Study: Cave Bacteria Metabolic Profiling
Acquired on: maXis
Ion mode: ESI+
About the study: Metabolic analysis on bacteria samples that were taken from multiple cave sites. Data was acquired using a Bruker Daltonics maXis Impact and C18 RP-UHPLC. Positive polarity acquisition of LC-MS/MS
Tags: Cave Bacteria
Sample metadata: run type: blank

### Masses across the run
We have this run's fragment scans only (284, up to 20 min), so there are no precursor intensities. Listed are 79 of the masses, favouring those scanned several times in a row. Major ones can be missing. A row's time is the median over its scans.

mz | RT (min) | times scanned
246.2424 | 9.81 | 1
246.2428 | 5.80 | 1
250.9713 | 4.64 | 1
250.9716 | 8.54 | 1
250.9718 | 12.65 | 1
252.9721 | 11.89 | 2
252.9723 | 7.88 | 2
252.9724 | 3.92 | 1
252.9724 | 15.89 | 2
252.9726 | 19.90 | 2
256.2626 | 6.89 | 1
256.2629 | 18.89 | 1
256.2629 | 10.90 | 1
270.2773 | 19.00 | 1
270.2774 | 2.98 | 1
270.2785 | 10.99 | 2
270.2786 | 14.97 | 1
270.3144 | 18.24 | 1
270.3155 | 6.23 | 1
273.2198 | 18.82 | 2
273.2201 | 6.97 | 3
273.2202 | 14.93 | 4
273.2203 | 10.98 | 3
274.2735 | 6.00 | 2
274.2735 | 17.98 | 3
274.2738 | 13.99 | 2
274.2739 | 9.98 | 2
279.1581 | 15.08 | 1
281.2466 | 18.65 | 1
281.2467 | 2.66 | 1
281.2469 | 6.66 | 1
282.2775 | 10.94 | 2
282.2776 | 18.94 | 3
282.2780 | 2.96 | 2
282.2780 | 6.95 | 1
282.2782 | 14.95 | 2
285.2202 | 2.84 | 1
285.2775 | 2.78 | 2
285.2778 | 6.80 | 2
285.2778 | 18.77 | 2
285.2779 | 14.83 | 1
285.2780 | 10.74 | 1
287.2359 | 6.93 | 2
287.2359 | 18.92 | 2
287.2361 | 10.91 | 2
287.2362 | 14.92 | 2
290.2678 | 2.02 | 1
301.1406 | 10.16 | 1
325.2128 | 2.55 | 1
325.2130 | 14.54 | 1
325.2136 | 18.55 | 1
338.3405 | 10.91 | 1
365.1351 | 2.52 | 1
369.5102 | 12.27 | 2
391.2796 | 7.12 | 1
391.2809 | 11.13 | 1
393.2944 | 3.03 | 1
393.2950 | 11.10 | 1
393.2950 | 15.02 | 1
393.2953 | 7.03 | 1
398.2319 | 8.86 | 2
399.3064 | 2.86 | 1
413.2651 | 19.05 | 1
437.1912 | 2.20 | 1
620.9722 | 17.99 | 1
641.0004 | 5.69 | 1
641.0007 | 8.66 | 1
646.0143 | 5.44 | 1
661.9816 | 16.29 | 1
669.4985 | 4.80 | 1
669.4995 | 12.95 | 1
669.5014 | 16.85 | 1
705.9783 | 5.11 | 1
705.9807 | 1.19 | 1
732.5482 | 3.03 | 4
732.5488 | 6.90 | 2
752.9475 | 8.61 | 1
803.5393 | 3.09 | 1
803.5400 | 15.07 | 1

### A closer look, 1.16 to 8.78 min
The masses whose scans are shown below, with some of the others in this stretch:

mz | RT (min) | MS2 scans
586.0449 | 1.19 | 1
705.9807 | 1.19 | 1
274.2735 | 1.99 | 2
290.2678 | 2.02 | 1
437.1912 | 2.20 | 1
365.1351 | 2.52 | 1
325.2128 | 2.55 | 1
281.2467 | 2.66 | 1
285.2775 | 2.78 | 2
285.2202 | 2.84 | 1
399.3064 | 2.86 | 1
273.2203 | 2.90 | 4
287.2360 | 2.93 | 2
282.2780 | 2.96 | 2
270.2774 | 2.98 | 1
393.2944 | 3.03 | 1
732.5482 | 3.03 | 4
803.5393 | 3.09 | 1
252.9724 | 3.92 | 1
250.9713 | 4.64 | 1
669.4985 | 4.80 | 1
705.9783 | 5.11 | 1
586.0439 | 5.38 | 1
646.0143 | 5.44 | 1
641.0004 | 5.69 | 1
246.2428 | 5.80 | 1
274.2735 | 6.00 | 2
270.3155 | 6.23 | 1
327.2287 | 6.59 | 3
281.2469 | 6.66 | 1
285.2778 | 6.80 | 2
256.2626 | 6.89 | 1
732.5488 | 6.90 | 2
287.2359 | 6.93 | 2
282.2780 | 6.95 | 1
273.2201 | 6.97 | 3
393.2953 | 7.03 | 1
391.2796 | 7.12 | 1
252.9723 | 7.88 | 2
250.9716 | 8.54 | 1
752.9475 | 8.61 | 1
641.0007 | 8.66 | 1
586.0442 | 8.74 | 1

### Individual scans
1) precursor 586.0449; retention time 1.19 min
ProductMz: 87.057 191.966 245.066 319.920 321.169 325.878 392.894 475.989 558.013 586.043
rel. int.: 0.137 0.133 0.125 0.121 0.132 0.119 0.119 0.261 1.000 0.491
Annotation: Precursor loses C2H4 to 558.013. Low-mass fragments fit 87.057 C3H7N2O+.

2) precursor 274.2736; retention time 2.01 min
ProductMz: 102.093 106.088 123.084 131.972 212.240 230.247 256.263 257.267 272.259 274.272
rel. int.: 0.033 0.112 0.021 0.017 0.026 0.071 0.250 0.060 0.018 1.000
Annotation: C16H36NO2+; most likely C16H35NO2 as [M+H]+. No structure assigned.
Ranked candidates: Palmitic acid, CCCCCCCCCCCCCCCC(=O)O as [M+NH4]+ 0.19; Lauryldiethanolamine, CCCCCCCCCCCCN(CCO)CCO as [M+H]+ 0.07; not listed 0.74
Peak formulas, by exact mass: 102.093 = C5H12NO+; 106.088 = C4H12NO2+; 212.240 = C14H30N+ loss of C2H6O2; 230.247 = C14H32NO+ loss of C2H4O; 256.263 = C16H34NO+ loss of H2O; 274.272 = C16H36NO2+ precursor

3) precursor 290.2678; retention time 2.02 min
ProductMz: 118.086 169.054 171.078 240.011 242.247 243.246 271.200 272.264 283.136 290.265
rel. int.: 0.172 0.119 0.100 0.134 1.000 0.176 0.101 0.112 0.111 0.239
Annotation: Tentative composition C16H36NO3+. A better scan would help confirm this.
Peak formulas, by exact mass: 118.086 = C5H12NO2+; 242.247 = C15H32NO+ loss of CH4O2

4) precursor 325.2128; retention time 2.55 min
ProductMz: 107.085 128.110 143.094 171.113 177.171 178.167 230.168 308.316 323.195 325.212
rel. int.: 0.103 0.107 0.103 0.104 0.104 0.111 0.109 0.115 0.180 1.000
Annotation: Tentative composition C20H30NaO2+. This ion alone may not settle the call.

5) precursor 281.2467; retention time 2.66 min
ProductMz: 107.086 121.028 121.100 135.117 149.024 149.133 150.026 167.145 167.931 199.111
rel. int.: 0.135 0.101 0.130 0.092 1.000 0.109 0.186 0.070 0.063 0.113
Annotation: Low-mass fragments fit 167.145 C11H19O+, 149.133 C11H17+, 107.086 C8H11+.

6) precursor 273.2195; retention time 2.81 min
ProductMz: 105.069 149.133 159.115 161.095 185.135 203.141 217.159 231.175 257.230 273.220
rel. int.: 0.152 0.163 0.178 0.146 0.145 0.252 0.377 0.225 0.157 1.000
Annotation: Tentative composition C19H29O+.
Peak formulas, by exact mass: 105.069 = C8H9+; 149.133 = C11H17+; 159.115 = C12H15+; 161.095 = C11H13O+; 217.159 = C15H21O+ loss of C4H8; 231.175 = C16H23O+ loss of C3H6; 273.220 = C19H29O+ precursor

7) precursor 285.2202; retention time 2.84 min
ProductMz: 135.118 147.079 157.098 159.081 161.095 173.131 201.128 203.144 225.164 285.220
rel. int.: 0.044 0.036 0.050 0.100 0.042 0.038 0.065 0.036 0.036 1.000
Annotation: Tentative composition C20H29O+.
Peak formulas, by exact mass: 135.118 = C10H15+; 147.079 = C10H11O+; 159.081 = C11H11O+; 161.095 = C11H13O+; 173.131 = C13H17+; 201.128 = C14H17O+ loss of C6H12; 203.144 = C14H19O+ loss of C6H10; 225.164 = C17H21+ loss of C3H8O; 285.220 = C20H29O+ precursor

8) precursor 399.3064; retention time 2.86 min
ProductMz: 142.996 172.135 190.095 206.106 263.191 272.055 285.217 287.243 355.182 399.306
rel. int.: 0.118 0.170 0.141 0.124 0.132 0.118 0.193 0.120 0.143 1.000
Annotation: Tentative composition C28H40Na+. This ion alone may not settle the call. Some main peaks are unassigned, so the spectrum may be mixed.

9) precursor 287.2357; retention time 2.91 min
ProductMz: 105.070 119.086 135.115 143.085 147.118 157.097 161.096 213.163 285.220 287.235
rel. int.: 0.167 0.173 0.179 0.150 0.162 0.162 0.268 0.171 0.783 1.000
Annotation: Ion formula C20H31O+; adduct and structure open.
Peak formulas, by exact mass: 105.070 = C8H9+; 119.086 = C9H11+; 135.115 = C10H15+; 143.085 = C11H11+; 147.118 = C11H15+; 161.096 = C11H13O+; 213.163 = C16H21+ loss of C4H10O; 287.235 = C20H31O+ precursor

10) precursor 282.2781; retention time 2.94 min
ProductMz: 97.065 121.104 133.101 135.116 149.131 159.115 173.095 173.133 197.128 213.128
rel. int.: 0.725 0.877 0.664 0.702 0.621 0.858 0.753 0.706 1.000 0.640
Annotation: Tentative composition C18H36NO+. A better scan would help confirm this. Some main peaks are unassigned, so the spectrum may be mixed.

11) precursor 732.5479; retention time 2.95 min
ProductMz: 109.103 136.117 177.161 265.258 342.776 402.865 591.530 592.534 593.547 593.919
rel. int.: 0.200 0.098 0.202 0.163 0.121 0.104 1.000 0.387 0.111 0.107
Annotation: Likely the lipid PE 35:1 (C40H78NO8P, [M+H]+).
Peak formulas, by exact mass: 109.103 = C8H13+

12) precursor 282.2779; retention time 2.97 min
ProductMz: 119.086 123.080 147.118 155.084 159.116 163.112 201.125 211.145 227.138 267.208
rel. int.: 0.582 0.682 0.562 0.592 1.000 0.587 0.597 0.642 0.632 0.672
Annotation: Tentative composition C18H36NO+. A better scan would help confirm this. Some main peaks are unassigned, so the spectrum may be mixed.

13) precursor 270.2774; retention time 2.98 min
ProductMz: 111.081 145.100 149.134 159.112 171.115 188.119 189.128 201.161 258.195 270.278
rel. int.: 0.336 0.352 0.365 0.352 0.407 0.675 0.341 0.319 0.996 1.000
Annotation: Not annotated.

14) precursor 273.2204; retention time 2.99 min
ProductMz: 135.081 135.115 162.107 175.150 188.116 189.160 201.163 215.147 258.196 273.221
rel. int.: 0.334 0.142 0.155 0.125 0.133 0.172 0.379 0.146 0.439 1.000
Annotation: Tentative composition C19H29O+.
Peak formulas, by exact mass: 135.081 = C9H11O+; 135.115 = C10H15+; 201.163 = C15H21+ loss of C4H8O; 273.221 = C19H29O+ precursor

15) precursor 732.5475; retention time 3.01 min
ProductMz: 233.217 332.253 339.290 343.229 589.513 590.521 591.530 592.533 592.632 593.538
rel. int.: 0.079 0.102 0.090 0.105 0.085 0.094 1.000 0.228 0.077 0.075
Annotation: Likely the lipid PE 35:1 (C40H78NO8P, [M+H]+).
Peak formulas, by exact mass: 339.290 = C21H39O3+; 343.229 = C22H31O3+

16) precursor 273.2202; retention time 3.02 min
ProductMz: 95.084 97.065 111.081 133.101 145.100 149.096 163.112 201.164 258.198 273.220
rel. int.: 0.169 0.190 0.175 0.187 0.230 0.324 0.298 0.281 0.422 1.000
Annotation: Tentative composition C19H29O+.
Peak formulas, by exact mass: 95.084 = C7H11+; 97.065 = C6H9O+; 111.081 = C7H11O+; 133.101 = C10H13+; 145.100 = C11H13+; 149.096 = C10H13O+; 163.112 = C11H15O+; 201.164 = C15H21+ loss of C4H8O; 273.220 = C19H29O+ precursor

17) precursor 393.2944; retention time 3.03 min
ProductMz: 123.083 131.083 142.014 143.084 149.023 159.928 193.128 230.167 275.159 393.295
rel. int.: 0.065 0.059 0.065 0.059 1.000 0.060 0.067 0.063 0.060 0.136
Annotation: Tentative composition C22H42NaO4+. A better scan would help confirm this.

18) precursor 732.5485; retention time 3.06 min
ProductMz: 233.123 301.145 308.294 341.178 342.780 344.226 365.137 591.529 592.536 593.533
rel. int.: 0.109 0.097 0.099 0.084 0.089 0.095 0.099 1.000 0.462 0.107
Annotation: Likely the lipid PE 35:1 (C40H78NO8P, [M+H]+).
Peak formulas, by exact mass: 301.145 = C18H21O4+; 308.294 = C20H38NO+

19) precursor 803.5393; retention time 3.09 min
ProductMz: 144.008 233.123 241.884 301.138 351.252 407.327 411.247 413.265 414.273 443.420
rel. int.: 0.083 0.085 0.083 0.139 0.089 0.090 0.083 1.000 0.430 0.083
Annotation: Tentative composition C48H76NaO8+.
Peak formulas, by exact mass: 301.138 = C16H22NaO4+; 411.247 = C24H36NaO4+; 443.420 = C29H56NaO+

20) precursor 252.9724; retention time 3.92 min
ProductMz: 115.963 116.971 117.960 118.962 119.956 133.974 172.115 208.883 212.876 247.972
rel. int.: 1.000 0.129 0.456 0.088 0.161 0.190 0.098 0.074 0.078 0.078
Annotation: Likely inorganic or metal-containing ion. A better scan would help confirm this.

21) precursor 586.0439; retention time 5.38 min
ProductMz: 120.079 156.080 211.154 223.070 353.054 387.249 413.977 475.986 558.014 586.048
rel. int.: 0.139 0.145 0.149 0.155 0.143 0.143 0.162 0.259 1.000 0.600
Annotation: Precursor loses C2H4 to 558.014.

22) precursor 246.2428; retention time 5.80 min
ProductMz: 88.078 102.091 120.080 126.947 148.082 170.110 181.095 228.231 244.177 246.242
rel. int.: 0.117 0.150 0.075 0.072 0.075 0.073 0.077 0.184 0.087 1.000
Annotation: Tentative composition C14H32NO2+.

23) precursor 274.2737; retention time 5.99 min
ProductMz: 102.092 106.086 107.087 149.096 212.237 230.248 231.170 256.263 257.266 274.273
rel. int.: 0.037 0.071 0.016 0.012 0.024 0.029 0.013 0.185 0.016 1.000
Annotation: Ion formula C16H36NO2+; adduct and structure open.
Ranked candidates: Palmitic acid, CCCCCCCCCCCCCCCC(=O)O as [M+NH4]+ 0.24; Lauryldiethanolamine, CCCCCCCCCCCCN(CCO)CCO as [M+H]+ 0.05; not listed 0.71
Peak formulas, by exact mass: 102.092 = C5H12NO+; 106.086 = C4H12NO2+; 212.237 = C14H30N+ loss of C2H6O2; 230.248 = C14H32NO+ loss of C2H4O; 256.263 = C16H34NO+ loss of H2O; 274.273 = C16H36NO2+ precursor

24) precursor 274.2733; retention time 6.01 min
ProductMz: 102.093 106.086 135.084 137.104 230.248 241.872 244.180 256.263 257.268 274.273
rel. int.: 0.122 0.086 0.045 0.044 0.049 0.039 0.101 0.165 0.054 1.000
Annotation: Tentative composition C16H36NO2+.

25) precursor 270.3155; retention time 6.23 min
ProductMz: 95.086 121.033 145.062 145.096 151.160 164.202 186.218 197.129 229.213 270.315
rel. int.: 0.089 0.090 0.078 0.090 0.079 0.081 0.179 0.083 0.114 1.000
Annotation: Tentative composition C18H40N+.

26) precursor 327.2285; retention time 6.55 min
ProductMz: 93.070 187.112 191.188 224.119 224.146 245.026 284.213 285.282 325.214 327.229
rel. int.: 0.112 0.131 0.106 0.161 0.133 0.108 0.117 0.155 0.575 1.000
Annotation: Tentative composition C20H32NaO2+. This ion alone may not settle the call.

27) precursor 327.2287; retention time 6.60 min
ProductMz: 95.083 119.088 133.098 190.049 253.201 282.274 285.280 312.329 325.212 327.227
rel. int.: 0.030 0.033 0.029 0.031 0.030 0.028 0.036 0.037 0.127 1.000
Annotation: Tentative composition C20H32NaO2+. This ion alone may not settle the call.

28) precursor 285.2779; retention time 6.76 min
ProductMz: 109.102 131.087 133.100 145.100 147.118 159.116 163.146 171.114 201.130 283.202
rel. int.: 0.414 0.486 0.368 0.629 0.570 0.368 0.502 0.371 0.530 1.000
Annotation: Tentative composition C18H37O2+. A better scan would help confirm this. Some main peaks are unassigned, so the spectrum may be mixed.

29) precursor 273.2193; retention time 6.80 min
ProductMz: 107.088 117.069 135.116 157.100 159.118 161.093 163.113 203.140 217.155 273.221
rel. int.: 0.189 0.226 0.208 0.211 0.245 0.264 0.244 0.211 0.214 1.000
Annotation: Tentative composition C19H29O+.

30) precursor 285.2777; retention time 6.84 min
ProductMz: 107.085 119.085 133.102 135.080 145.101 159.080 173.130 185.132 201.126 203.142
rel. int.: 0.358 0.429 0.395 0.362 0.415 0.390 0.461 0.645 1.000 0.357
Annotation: Tentative composition C18H37O2+. A better scan would help confirm this.

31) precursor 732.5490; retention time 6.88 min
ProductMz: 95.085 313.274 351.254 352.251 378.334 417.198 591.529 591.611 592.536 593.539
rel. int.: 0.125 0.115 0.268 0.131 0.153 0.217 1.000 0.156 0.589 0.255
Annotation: Likely the lipid PE 35:1 (C40H78NO8P, [M+H]+).
Peak formulas, by exact mass: 95.085 = C7H11+; 313.274 = C19H37O3+; 351.254 = C21H35O4+; 352.251 = C20H34NO4+; 378.334 = C24H44NO2+

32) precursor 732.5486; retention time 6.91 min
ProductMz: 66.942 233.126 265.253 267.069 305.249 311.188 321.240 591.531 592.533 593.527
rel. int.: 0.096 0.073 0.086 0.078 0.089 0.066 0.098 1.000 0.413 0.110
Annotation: Likely the lipid PE 35:1 (C40H78NO8P, [M+H]+).
Peak formulas, by exact mass: 265.253 = C18H33O+; 305.249 = C20H33O2+; 321.240 = C20H33O3+; 593.527 = C34H74O5P+

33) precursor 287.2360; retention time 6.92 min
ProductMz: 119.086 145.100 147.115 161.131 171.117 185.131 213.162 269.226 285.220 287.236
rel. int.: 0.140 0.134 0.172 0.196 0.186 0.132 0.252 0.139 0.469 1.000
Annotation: Ion formula C20H31O+; adduct and structure open.
Peak formulas, by exact mass: 119.086 = C9H11+; 145.100 = C11H13+; 147.115 = C11H15+; 161.131 = C12H17+; 171.117 = C13H15+; 185.131 = C14H17+; 213.162 = C16H21+ loss of C4H10O; 269.226 = C20H29+ loss of H2O; 287.236 = C20H31O+ precursor

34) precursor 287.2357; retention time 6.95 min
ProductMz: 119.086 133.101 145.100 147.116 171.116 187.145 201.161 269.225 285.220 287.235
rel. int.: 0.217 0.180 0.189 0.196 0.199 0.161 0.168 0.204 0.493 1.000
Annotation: Ion formula C20H31O+; adduct and structure open.
Peak formulas, by exact mass: 119.086 = C9H11+; 133.101 = C10H13+; 145.100 = C11H13+; 147.116 = C11H15+; 171.116 = C13H15+; 269.225 = C20H29+ loss of H2O; 287.235 = C20H31O+ precursor

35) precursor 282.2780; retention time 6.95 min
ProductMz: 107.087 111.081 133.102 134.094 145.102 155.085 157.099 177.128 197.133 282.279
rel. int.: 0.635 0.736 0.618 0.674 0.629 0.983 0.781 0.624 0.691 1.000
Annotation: Tentative composition C18H36NO+. A better scan would help confirm this. Some main peaks are unassigned, so the spectrum may be mixed.

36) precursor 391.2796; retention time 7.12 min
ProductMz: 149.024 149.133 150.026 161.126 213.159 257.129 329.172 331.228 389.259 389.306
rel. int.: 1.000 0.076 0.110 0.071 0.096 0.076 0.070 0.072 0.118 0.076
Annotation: C24H39O4+; most likely C24H38O4 as [M+H]+. No structure assigned. A better scan would help confirm this.
Peak formulas, by exact mass: 149.024 = C8H5O3+; 149.133 = C11H17+; 331.228 = C21H31O3+ loss of C3H8O

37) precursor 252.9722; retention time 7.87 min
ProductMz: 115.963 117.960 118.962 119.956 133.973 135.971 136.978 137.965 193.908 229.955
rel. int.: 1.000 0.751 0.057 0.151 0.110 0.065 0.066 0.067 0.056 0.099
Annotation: Likely inorganic or metal-containing ion. A better scan would help confirm this.

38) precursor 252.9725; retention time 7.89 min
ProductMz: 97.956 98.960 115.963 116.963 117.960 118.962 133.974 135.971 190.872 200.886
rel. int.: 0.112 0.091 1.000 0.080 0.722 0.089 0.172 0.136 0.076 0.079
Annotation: Likely inorganic or metal-containing ion. A better scan would help confirm this.

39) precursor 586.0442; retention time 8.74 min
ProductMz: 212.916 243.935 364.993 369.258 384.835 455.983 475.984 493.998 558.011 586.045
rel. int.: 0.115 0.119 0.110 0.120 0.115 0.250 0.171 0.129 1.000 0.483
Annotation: Precursor loses C2H4 to 558.011.

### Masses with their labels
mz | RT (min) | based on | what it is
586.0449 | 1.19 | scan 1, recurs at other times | unknown (perhaps background, or a peak's tail)
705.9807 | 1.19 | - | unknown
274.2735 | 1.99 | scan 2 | probably C16H35NO2 [M+H]+
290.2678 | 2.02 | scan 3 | tentatively C16H36NO3+
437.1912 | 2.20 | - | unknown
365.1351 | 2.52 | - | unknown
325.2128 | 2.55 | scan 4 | tentatively C20H30NaO2+
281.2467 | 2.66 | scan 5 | unknown
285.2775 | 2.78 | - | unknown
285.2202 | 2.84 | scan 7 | tentatively C20H29O+
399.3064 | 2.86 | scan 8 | tentatively C28H40Na+ (the spectrum may be mixed)
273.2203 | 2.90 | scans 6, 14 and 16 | tentatively C19H29O+
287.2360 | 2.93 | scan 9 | C20H31O+
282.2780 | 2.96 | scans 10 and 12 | tentatively C18H36NO+ (the spectrum may be mixed)
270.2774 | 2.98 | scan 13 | unknown
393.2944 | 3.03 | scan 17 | tentatively C22H42NaO4+
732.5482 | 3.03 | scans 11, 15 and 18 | likely PE 35:1, C40H78NO8P [M+H]+
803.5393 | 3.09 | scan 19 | tentatively C48H76NaO8+
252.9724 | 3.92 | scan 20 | probably an inorganic or metal-containing ion
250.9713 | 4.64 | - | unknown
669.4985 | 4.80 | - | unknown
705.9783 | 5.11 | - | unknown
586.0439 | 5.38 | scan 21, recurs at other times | unknown (perhaps background, or a peak's tail)
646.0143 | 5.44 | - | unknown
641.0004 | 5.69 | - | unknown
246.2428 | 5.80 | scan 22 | tentatively C14H32NO2+
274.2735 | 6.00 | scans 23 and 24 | C16H36NO2+
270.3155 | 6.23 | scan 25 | tentatively C18H40N+
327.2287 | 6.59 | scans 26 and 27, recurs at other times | tentatively C20H32NaO2+ (perhaps background, or a peak's tail)
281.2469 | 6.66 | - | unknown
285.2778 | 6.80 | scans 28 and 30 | tentatively C18H37O2+ (the spectrum may be mixed)
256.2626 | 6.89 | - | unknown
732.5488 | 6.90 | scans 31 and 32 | likely PE 35:1, C40H78NO8P [M+H]+
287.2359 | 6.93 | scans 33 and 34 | C20H31O+
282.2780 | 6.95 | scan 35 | tentatively C18H36NO+ (the spectrum may be mixed)
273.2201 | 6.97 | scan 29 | tentatively C19H29O+
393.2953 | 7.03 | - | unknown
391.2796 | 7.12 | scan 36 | probably C24H38O4 [M+H]+
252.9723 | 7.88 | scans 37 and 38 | probably an inorganic or metal-containing ion
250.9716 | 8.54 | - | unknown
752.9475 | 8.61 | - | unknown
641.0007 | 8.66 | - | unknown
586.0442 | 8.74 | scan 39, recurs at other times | unknown (perhaps background, or a peak's tail)